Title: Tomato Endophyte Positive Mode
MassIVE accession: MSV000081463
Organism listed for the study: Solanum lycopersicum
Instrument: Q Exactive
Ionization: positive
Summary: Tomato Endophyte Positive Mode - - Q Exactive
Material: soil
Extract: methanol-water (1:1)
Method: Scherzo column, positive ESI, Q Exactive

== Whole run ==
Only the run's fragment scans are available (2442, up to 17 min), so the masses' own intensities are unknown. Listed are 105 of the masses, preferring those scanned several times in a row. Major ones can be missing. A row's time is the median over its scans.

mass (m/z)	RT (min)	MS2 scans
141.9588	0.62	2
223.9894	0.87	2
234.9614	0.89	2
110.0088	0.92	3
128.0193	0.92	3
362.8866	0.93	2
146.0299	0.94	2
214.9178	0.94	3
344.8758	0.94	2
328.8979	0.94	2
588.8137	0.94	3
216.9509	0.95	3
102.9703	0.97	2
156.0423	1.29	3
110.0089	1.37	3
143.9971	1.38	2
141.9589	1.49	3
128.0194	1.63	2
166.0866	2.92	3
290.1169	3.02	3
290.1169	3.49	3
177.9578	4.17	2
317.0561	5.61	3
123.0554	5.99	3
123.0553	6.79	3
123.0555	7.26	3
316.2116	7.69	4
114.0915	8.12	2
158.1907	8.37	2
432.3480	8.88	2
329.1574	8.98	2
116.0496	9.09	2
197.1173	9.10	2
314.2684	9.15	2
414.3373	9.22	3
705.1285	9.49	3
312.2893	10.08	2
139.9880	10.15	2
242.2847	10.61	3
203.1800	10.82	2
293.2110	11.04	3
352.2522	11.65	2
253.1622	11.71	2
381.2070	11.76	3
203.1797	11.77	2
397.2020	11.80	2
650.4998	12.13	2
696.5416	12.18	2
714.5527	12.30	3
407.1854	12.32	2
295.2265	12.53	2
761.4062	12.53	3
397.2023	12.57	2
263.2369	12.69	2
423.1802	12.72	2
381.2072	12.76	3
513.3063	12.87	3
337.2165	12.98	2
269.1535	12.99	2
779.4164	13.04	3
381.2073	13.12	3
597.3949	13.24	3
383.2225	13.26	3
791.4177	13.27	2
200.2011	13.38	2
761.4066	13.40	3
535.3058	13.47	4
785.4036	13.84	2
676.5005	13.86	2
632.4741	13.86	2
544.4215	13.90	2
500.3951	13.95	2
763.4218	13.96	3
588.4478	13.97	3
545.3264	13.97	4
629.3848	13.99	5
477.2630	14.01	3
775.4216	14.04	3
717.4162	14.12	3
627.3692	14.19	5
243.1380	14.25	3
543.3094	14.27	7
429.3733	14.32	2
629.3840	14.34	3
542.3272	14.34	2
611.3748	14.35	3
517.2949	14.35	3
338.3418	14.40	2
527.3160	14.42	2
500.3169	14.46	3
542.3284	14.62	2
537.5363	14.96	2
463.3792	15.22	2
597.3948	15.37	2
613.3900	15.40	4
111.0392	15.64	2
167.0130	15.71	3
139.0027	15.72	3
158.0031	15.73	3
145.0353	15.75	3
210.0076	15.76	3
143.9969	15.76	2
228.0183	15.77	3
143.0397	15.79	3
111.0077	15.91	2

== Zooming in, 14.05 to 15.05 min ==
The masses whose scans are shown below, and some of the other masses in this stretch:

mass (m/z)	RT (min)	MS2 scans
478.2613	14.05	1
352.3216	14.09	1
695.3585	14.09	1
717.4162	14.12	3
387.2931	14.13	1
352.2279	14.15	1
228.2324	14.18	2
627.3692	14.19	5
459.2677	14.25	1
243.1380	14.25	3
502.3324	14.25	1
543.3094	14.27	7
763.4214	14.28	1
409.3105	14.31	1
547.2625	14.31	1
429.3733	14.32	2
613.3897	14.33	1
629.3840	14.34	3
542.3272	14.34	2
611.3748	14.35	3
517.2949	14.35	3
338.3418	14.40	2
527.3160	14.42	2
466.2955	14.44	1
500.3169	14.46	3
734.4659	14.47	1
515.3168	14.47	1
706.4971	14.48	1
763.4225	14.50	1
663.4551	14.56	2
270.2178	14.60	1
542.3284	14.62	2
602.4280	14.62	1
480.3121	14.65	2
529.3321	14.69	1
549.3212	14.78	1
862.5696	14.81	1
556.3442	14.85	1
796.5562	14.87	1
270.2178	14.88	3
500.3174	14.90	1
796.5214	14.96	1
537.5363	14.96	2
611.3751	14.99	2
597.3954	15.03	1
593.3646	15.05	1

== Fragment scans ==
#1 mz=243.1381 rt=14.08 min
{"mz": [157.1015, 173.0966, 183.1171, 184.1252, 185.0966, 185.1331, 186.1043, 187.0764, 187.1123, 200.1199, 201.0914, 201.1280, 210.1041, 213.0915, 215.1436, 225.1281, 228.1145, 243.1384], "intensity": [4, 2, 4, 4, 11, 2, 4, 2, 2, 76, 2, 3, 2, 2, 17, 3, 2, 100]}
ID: The ion is C16H19O2+.
Peak assignments:
- 243.1384 = C16H19O2+ (precursor)
- 215.1436 = C15H19O+ loss of CO
- 200.1199 = C14H16O+•
- 185.0966 = C13H13O+ loss of C3H6O
- 183.1171 = C14H15+ loss of C2H4O2
- 157.1015 = C12H13+ loss of C4H6O2

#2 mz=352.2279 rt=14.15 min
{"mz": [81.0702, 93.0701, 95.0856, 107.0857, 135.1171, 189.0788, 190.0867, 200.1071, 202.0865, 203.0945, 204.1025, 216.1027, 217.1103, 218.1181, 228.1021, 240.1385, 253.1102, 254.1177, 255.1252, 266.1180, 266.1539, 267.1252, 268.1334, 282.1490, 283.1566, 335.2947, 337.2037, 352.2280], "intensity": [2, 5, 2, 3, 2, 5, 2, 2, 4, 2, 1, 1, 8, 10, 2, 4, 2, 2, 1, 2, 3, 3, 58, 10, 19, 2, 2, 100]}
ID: Likely formula C23H29NO2 ([M+H]+, ion C23H30NO2+).
Peak assignments:
- 352.2280 = C23H30NO2+ (precursor)
- 283.1566 = C18H21NO2+•
- 282.1490 = C18H20NO2+ loss of C5H10
- 268.1334 = C17H18NO2+ loss of C6H12
- 266.1539 = C18H20NO+ loss of C5H10O
- 266.1180 = C17H16NO2+ loss of C6H14
- 240.1385 = C16H18NO+ loss of C7H12O
- 218.1181 = C13H16NO2+ loss of C10H14
- 217.1103 = C13H15NO2+•
- 202.0865 = C12H12NO2+ loss of C11H18
- 107.0857 = C8H11+
- 93.0701 = C7H9+

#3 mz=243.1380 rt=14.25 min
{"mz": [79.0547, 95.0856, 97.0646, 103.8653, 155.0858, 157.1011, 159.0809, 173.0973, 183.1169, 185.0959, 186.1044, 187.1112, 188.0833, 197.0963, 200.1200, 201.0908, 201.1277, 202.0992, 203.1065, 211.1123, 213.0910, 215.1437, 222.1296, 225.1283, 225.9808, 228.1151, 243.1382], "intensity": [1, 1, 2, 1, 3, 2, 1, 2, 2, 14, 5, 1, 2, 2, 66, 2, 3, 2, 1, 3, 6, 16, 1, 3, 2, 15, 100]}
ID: The ion is C16H19O2+.
Peak assignments:
- 243.1382 = C16H19O2+ (precursor)
- 228.1151 = C15H16O2+•
- 215.1437 = C15H19O+ loss of CO
- 213.0910 = C14H13O2+ loss of C2H6
- 211.1123 = C15H15O+ loss of CH4O
- 201.1277 = C14H17O+ loss of C2H2O
- 200.1200 = C14H16O+•
- 185.0959 = C13H13O+ loss of C3H6O
- 155.0858 = C12H11+ loss of C4H8O2

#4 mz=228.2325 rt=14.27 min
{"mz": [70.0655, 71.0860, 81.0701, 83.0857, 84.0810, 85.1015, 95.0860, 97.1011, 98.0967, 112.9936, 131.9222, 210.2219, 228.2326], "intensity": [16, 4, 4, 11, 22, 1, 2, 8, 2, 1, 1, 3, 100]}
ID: Likely formula C14H29NO ([M+H]+, ion C14H30NO+).
Peak assignments:
- 228.2326 = C14H30NO+ (precursor)
- 210.2219 = C14H28N+ loss of H2O
- 98.0967 = C6H12N+ loss of C8H18O
- 97.1011 = C7H13+ loss of C7H17NO
- 95.0860 = C7H11+
- 85.1015 = C6H13+ loss of C8H17NO
- 84.0810 = C5H10N+ loss of C9H20O
- 83.0857 = C6H11+ loss of C8H19NO
- 81.0701 = C6H9+
- 71.0860 = C5H11+ loss of C9H19NO
- 70.0655 = C4H8N+ loss of C10H22O
Candidates for C14H29NO [M+H]+, with the chance of each:
- N-tetradecylidenehydroxylamine, CCCCCCCCCCCCCC=NO 15%
- something else 85%

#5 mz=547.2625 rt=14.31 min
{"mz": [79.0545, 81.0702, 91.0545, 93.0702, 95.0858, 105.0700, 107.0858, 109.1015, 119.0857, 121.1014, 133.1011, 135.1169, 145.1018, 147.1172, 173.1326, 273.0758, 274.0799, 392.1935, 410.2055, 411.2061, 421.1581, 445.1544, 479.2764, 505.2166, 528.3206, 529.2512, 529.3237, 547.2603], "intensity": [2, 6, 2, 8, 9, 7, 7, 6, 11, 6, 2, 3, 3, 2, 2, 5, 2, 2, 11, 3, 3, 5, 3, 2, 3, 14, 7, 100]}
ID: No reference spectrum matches. Ranked ion formulas (unconfirmed): C26H40N2NaO9+ 0.43. Precursor loses H2O to 529.2512, C3H6 to 505.2166. Fragments with one fitting formula: 173.1326 C13H17+, 147.1172 C11H15+, 145.1018 C11H13+, 135.1169 C10H15+, 133.1011 C10H13+, 121.1014 C9H13+, 119.0857 C9H11+, 109.1015 C8H13+, 107.0858 C8H11+, 105.0700 C8H9+, 95.0858 C7H11+, 93.0702 C7H9+, 91.0545 C7H7+, 81.0702 C6H9+, 79.0545 C6H7+. Possible markers: 91.0545 (benzyl or tropylium).

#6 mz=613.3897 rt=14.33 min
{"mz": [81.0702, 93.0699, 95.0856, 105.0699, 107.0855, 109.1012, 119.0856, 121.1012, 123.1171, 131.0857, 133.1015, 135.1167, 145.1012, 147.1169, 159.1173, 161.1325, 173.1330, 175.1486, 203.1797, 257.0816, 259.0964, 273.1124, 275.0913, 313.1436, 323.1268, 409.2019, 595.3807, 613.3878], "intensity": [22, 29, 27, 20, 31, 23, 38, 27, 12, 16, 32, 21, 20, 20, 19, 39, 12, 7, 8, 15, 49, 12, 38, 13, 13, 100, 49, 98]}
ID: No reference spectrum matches. Ranked ion formulas (unconfirmed): C40H53O5+ 0.89. If right, neutral C40H52O5, [M+H]+. Assuming C40H53O5+: fragments: 595.3807 C40H51O4+, 409.2019 C25H29O5+, 323.1268 C20H19O4+, 313.1436 C19H21O4+, 275.0913 C15H15O5+, 273.1124 C16H17O4+, 259.0964 C15H15O4+, 257.0816 C15H13O4+, 203.1797 C15H23+, 175.1486 C13H19+, 173.1330 C13H17+, 161.1325 C12H17+, 159.1173 C12H15+, 147.1169 C11H15+, 145.1012 C11H13+, 135.1167 C10H15+, 133.1015 C10H13+, 131.0857 C10H11+, 123.1171 C9H15+, 121.1012 C9H13+, 119.0856 C9H11+, 109.1012 C8H13+, 107.0855 C8H11+, 105.0699 C8H9+, 95.0856 C7H11+, 93.0699 C7H9+, 81.0702 C6H9+. Precursor loses H2O to 595.3807.

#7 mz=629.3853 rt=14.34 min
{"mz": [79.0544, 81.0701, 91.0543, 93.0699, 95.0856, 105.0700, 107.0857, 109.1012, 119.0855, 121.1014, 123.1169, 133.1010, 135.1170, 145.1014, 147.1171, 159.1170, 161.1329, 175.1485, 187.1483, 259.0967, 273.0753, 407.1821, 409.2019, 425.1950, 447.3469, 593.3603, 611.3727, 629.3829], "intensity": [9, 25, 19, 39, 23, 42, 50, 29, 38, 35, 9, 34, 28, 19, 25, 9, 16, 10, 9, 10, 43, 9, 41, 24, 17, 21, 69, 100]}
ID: Tentative composition C40H53O6+. Another ion of the same compound would help confirm this.
Peak assignments:
- 629.3829 = C40H53O6+ (precursor)
- 611.3727 = C40H51O5+ loss of H2O
- 447.3469 = C28H47O4+ loss of C12H6O2
- 425.1950 = C25H29O6+
- 409.2019 = C25H29O5+
- 273.0753 = C15H13O5+
- 259.0967 = C15H15O4+
- 187.1483 = C14H19+
- 175.1485 = C13H19+
- 161.1329 = C12H17+
- 159.1170 = C12H15+
- 147.1171 = C11H15+
- 145.1014 = C11H13+
- 135.1170 = C10H15+
- 133.1010 = C10H13+
- 123.1169 = C9H15+
- 121.1014 = C9H13+
- 119.0855 = C9H11+
- 109.1012 = C8H13+
- 107.0857 = C8H11+
- 105.0700 = C8H9+
- 95.0856 = C7H11+
- 93.0699 = C7H9+
- 91.0543 = C7H7+
- 81.0701 = C6H9+
- 79.0544 = C6H7+

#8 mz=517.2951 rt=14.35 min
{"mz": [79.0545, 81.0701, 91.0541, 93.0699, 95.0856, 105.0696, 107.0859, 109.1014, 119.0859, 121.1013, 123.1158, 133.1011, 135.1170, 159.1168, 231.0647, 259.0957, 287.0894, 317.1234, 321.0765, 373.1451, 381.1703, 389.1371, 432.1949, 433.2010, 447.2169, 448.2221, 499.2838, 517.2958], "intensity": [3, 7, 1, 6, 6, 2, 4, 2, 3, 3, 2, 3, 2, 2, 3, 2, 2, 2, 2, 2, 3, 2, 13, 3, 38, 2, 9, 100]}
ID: Formula only (level 4): ion C33H41O5+; adduct uncertain.
Peak assignments:
- 517.2958 = C33H41O5+ (precursor)
- 499.2838 = C33H39O4+ loss of H2O
- 447.2169 = C28H31O5+ loss of C5H10
- 432.1949 = C27H28O5+•
- 389.1371 = C24H21O5+ loss of C9H20
- 381.1703 = C23H25O5+ loss of C10H16
- 373.1451 = C24H21O4+ loss of C9H20O
- 321.0765 = C19H13O5+ loss of C14H28
- 259.0957 = C15H15O4+
- 231.0647 = C13H11O4+
- 159.1168 = C12H15+
- 135.1170 = C10H15+
- 133.1011 = C10H13+
- 121.1013 = C9H13+
- 119.0859 = C9H11+
- 109.1014 = C8H13+
- 107.0859 = C8H11+
- 105.0696 = C8H9+
- 95.0856 = C7H11+
- 93.0699 = C7H9+
- 81.0701 = C6H9+
- 79.0545 = C6H7+

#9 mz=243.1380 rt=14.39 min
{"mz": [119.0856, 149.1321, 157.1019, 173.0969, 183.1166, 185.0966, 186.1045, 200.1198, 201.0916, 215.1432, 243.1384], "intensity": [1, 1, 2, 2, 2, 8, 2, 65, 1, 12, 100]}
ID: The ion is C16H19O2+.
Peak assignments:
- 243.1384 = C16H19O2+ (precursor)
- 215.1432 = C15H19O+ loss of CO
- 200.1198 = C14H16O+•
- 185.0966 = C13H13O+ loss of C3H6O

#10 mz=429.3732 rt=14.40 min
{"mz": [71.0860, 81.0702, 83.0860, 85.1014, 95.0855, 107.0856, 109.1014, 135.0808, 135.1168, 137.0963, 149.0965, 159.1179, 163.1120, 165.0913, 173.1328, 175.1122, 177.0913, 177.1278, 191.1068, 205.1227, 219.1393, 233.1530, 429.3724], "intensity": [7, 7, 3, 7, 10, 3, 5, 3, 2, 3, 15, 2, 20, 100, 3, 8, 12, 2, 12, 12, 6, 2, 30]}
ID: The ion is C29H49O2+.
Peak assignments:
- 429.3724 = C29H49O2+ (precursor)
- 219.1393 = C14H19O2+
- 205.1227 = C13H17O2+
- 191.1068 = C12H15O2+
- 177.0913 = C11H13O2+
- 175.1122 = C12H15O+
- 165.0913 = C10H13O2+
- 163.1120 = C11H15O+
- 149.0965 = C10H13O+
- 109.1014 = C8H13+
- 95.0855 = C7H11+
- 85.1014 = C6H13+
- 81.0702 = C6H9+
- 71.0860 = C5H11+

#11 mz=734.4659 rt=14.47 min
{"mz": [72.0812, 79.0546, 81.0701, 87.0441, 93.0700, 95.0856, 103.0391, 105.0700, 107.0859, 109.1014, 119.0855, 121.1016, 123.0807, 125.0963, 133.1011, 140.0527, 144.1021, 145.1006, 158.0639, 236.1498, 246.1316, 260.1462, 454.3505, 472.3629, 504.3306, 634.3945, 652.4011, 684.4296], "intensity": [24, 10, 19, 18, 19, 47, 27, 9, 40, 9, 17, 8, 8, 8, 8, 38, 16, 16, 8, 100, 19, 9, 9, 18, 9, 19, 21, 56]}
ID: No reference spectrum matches. Formula: undetermined. Fragments with one fitting formula: 145.1006 C11H13+, 133.1011 C10H13+, 125.0963 C8H13O+, 123.0807 C8H11O+, 121.1016 C9H13+, 119.0855 C9H11+, 109.1014 C8H13+, 107.0859 C8H11+, 105.0700 C8H9+, 103.0391 C4H7O3+, 95.0856 C7H11+, 93.0700 C7H9+, 87.0441 C4H7O2+, 81.0701 C6H9+, 79.0546 C6H7+, 72.0812 C4H10N+.

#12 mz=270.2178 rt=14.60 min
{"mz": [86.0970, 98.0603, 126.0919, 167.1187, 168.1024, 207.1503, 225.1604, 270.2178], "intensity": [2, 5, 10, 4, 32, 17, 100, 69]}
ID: Likely formula C14H27N3O2 ([M+H]+, ion C14H28N3O2+).
Peak assignments:
- 270.2178 = C14H28N3O2+ (precursor)
- 225.1604 = C12H21N2O2+ loss of C2H7N
- 207.1503 = C12H19N2O+
- 168.1024 = C9H14NO2+ loss of C5H14N2
- 126.0919 = C7H12NO+ loss of C7H16N2O
- 98.0603 = C5H8NO+ loss of C9H20N2O

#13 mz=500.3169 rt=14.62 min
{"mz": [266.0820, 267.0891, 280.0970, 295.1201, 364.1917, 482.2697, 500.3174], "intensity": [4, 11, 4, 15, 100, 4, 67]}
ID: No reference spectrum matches. Ranked ion formulas (unconfirmed): C33H42NO3+ 0.53. If right, neutral C33H41NO3, [M+H]+. Assuming C33H42NO3+: assigned ions: 364.1917 C23H26NO3+, 280.0970 C17H14NO3+.

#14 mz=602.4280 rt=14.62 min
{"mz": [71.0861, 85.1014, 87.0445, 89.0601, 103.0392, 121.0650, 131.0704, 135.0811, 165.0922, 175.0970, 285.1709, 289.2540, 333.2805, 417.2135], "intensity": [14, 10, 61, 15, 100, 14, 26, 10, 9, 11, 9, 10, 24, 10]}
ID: Likely formula C32H56O9 ([M+NH4]+, ion C32H60NO9+).
Peak assignments:
- 417.2135 = C20H33O9+ loss of C12H27N
- 333.2805 = C22H37O2+
- 289.2540 = C20H33O+
- 285.1709 = C15H25O5+
- 175.0970 = C8H15O4+
- 165.0922 = C10H13O2+
- 135.0811 = C9H11O+
- 131.0704 = C6H11O3+
- 121.0650 = C8H9O+
- 103.0392 = C4H7O3+
- 87.0445 = C4H7O2+
- 85.1014 = C6H13+
- 71.0861 = C5H11+
Candidates for C32H56O9 [M+NH4]+, with the chance of each:
- CCCCCCCCCCCCc1ccc(OCCOCCOCCOCCOCCOCCOCC(=O)O)cc1 (in silico) 14%
- something else 86%

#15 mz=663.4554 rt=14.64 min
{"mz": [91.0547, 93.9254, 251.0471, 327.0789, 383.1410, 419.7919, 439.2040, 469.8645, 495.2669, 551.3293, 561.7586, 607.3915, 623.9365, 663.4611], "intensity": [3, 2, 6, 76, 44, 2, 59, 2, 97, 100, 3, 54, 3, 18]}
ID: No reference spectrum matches. Ranked ion formulas (unconfirmed): C42H64O4P+ 0.15. Precursor loses C4H8 to 607.3915.

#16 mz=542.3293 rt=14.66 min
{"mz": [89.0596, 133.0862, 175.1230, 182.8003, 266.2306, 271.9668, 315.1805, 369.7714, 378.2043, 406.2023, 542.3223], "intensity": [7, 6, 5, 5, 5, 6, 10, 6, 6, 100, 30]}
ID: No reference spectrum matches. Formula: undetermined. Fragments with one fitting formula: 133.0862 C6H13O3+, 89.0596 C4H9O2+.

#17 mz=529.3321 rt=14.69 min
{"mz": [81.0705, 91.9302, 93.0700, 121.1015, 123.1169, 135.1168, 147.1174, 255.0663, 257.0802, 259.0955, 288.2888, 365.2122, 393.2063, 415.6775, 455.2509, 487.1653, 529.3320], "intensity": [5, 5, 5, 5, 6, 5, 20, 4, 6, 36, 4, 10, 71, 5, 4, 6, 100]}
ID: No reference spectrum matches. Ranked ion formulas (unconfirmed): C30H50NaO4S+ 0.10. Fragments with one fitting formula: 147.1174 C11H15+, 135.1168 C10H15+, 123.1169 C9H15+, 121.1015 C9H13+, 93.0700 C7H9+, 81.0705 C6H9+.

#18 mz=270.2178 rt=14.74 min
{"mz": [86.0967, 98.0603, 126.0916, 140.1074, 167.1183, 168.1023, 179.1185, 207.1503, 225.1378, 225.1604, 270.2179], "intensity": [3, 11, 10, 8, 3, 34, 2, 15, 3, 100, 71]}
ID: Likely formula C14H27N3O2 ([M+H]+, ion C14H28N3O2+).
Peak assignments:
- 270.2179 = C14H28N3O2+ (precursor)
- 225.1604 = C12H21N2O2+ loss of C2H7N
- 207.1503 = C12H19N2O+
- 168.1023 = C9H14NO2+ loss of C5H14N2
- 140.1074 = C8H14NO+ loss of C6H14N2O
- 126.0916 = C7H12NO+ loss of C7H16N2O
- 98.0603 = C5H8NO+ loss of C9H20N2O

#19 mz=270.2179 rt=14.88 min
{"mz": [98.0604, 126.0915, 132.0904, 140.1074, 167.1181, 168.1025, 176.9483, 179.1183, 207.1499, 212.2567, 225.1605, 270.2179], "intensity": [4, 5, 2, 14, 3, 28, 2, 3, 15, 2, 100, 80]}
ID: Likely formula C14H27N3O2 ([M+H]+, ion C14H28N3O2+).
Peak assignments:
- 270.2179 = C14H28N3O2+ (precursor)
- 225.1605 = C12H21N2O2+ loss of C2H7N
- 207.1499 = C12H19N2O+
- 168.1025 = C9H14NO2+ loss of C5H14N2
- 140.1074 = C8H14NO+ loss of C6H14N2O
- 126.0915 = C7H12NO+ loss of C7H16N2O
- 98.0604 = C5H8NO+ loss of C9H20N2O

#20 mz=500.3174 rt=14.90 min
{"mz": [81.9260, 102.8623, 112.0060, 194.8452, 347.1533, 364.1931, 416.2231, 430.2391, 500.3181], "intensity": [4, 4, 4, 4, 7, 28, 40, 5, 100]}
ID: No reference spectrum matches. Ranked ion formulas (unconfirmed): C33H42NO3+ 0.17.

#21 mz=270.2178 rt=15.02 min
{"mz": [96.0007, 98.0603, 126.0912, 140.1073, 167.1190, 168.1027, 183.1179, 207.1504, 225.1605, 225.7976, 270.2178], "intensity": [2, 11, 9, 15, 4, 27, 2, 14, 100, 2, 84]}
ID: Likely formula C14H27N3O2 ([M+H]+, ion C14H28N3O2+).
Peak assignments:
- 270.2178 = C14H28N3O2+ (precursor)
- 225.1605 = C12H21N2O2+ loss of C2H7N
- 207.1504 = C12H19N2O+
- 168.1027 = C9H14NO2+ loss of C5H14N2
- 167.1190 = C9H15N2O+ loss of C5H13NO
- 140.1073 = C8H14NO+ loss of C6H14N2O
- 126.0912 = C7H12NO+ loss of C7H16N2O
- 98.0603 = C5H8NO+ loss of C9H20N2O

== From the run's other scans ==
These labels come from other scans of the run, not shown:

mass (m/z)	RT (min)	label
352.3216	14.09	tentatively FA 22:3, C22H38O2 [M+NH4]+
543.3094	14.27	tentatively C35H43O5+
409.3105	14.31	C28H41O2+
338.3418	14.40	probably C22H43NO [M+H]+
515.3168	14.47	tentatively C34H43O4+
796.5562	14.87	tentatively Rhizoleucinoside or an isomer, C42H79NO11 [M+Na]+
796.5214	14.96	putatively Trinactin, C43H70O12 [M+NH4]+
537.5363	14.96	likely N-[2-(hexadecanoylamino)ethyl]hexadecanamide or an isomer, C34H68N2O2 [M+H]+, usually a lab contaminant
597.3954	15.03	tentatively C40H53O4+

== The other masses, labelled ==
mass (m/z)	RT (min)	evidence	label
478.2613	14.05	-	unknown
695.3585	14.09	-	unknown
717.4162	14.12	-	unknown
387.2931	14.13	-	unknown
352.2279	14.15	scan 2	probably C23H29NO2 [M+H]+
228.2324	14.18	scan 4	probably C14H29NO [M+H]+
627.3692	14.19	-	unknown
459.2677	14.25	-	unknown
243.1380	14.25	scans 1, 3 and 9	C16H19O2+
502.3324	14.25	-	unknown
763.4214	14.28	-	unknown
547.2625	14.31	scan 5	unknown
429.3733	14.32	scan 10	C29H49O2+
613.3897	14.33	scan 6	unknown
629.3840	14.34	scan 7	tentatively C40H53O6+
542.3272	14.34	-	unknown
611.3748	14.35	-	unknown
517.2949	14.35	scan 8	C33H41O5+
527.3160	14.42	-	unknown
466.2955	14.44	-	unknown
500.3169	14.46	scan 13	unknown
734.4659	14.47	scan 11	unknown
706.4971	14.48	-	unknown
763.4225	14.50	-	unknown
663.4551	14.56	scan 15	unknown
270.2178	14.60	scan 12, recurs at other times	probably C14H27N3O2 [M+H]+ (perhaps background, or a peak's tail)
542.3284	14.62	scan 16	unknown
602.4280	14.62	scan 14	probably C32H56O9 [M+NH4]+
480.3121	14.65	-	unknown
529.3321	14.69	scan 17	unknown
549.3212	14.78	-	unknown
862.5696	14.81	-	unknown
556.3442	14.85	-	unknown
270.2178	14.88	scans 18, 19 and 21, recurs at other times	probably C14H27N3O2 [M+H]+ (perhaps background, or a peak's tail)
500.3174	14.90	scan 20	unknown
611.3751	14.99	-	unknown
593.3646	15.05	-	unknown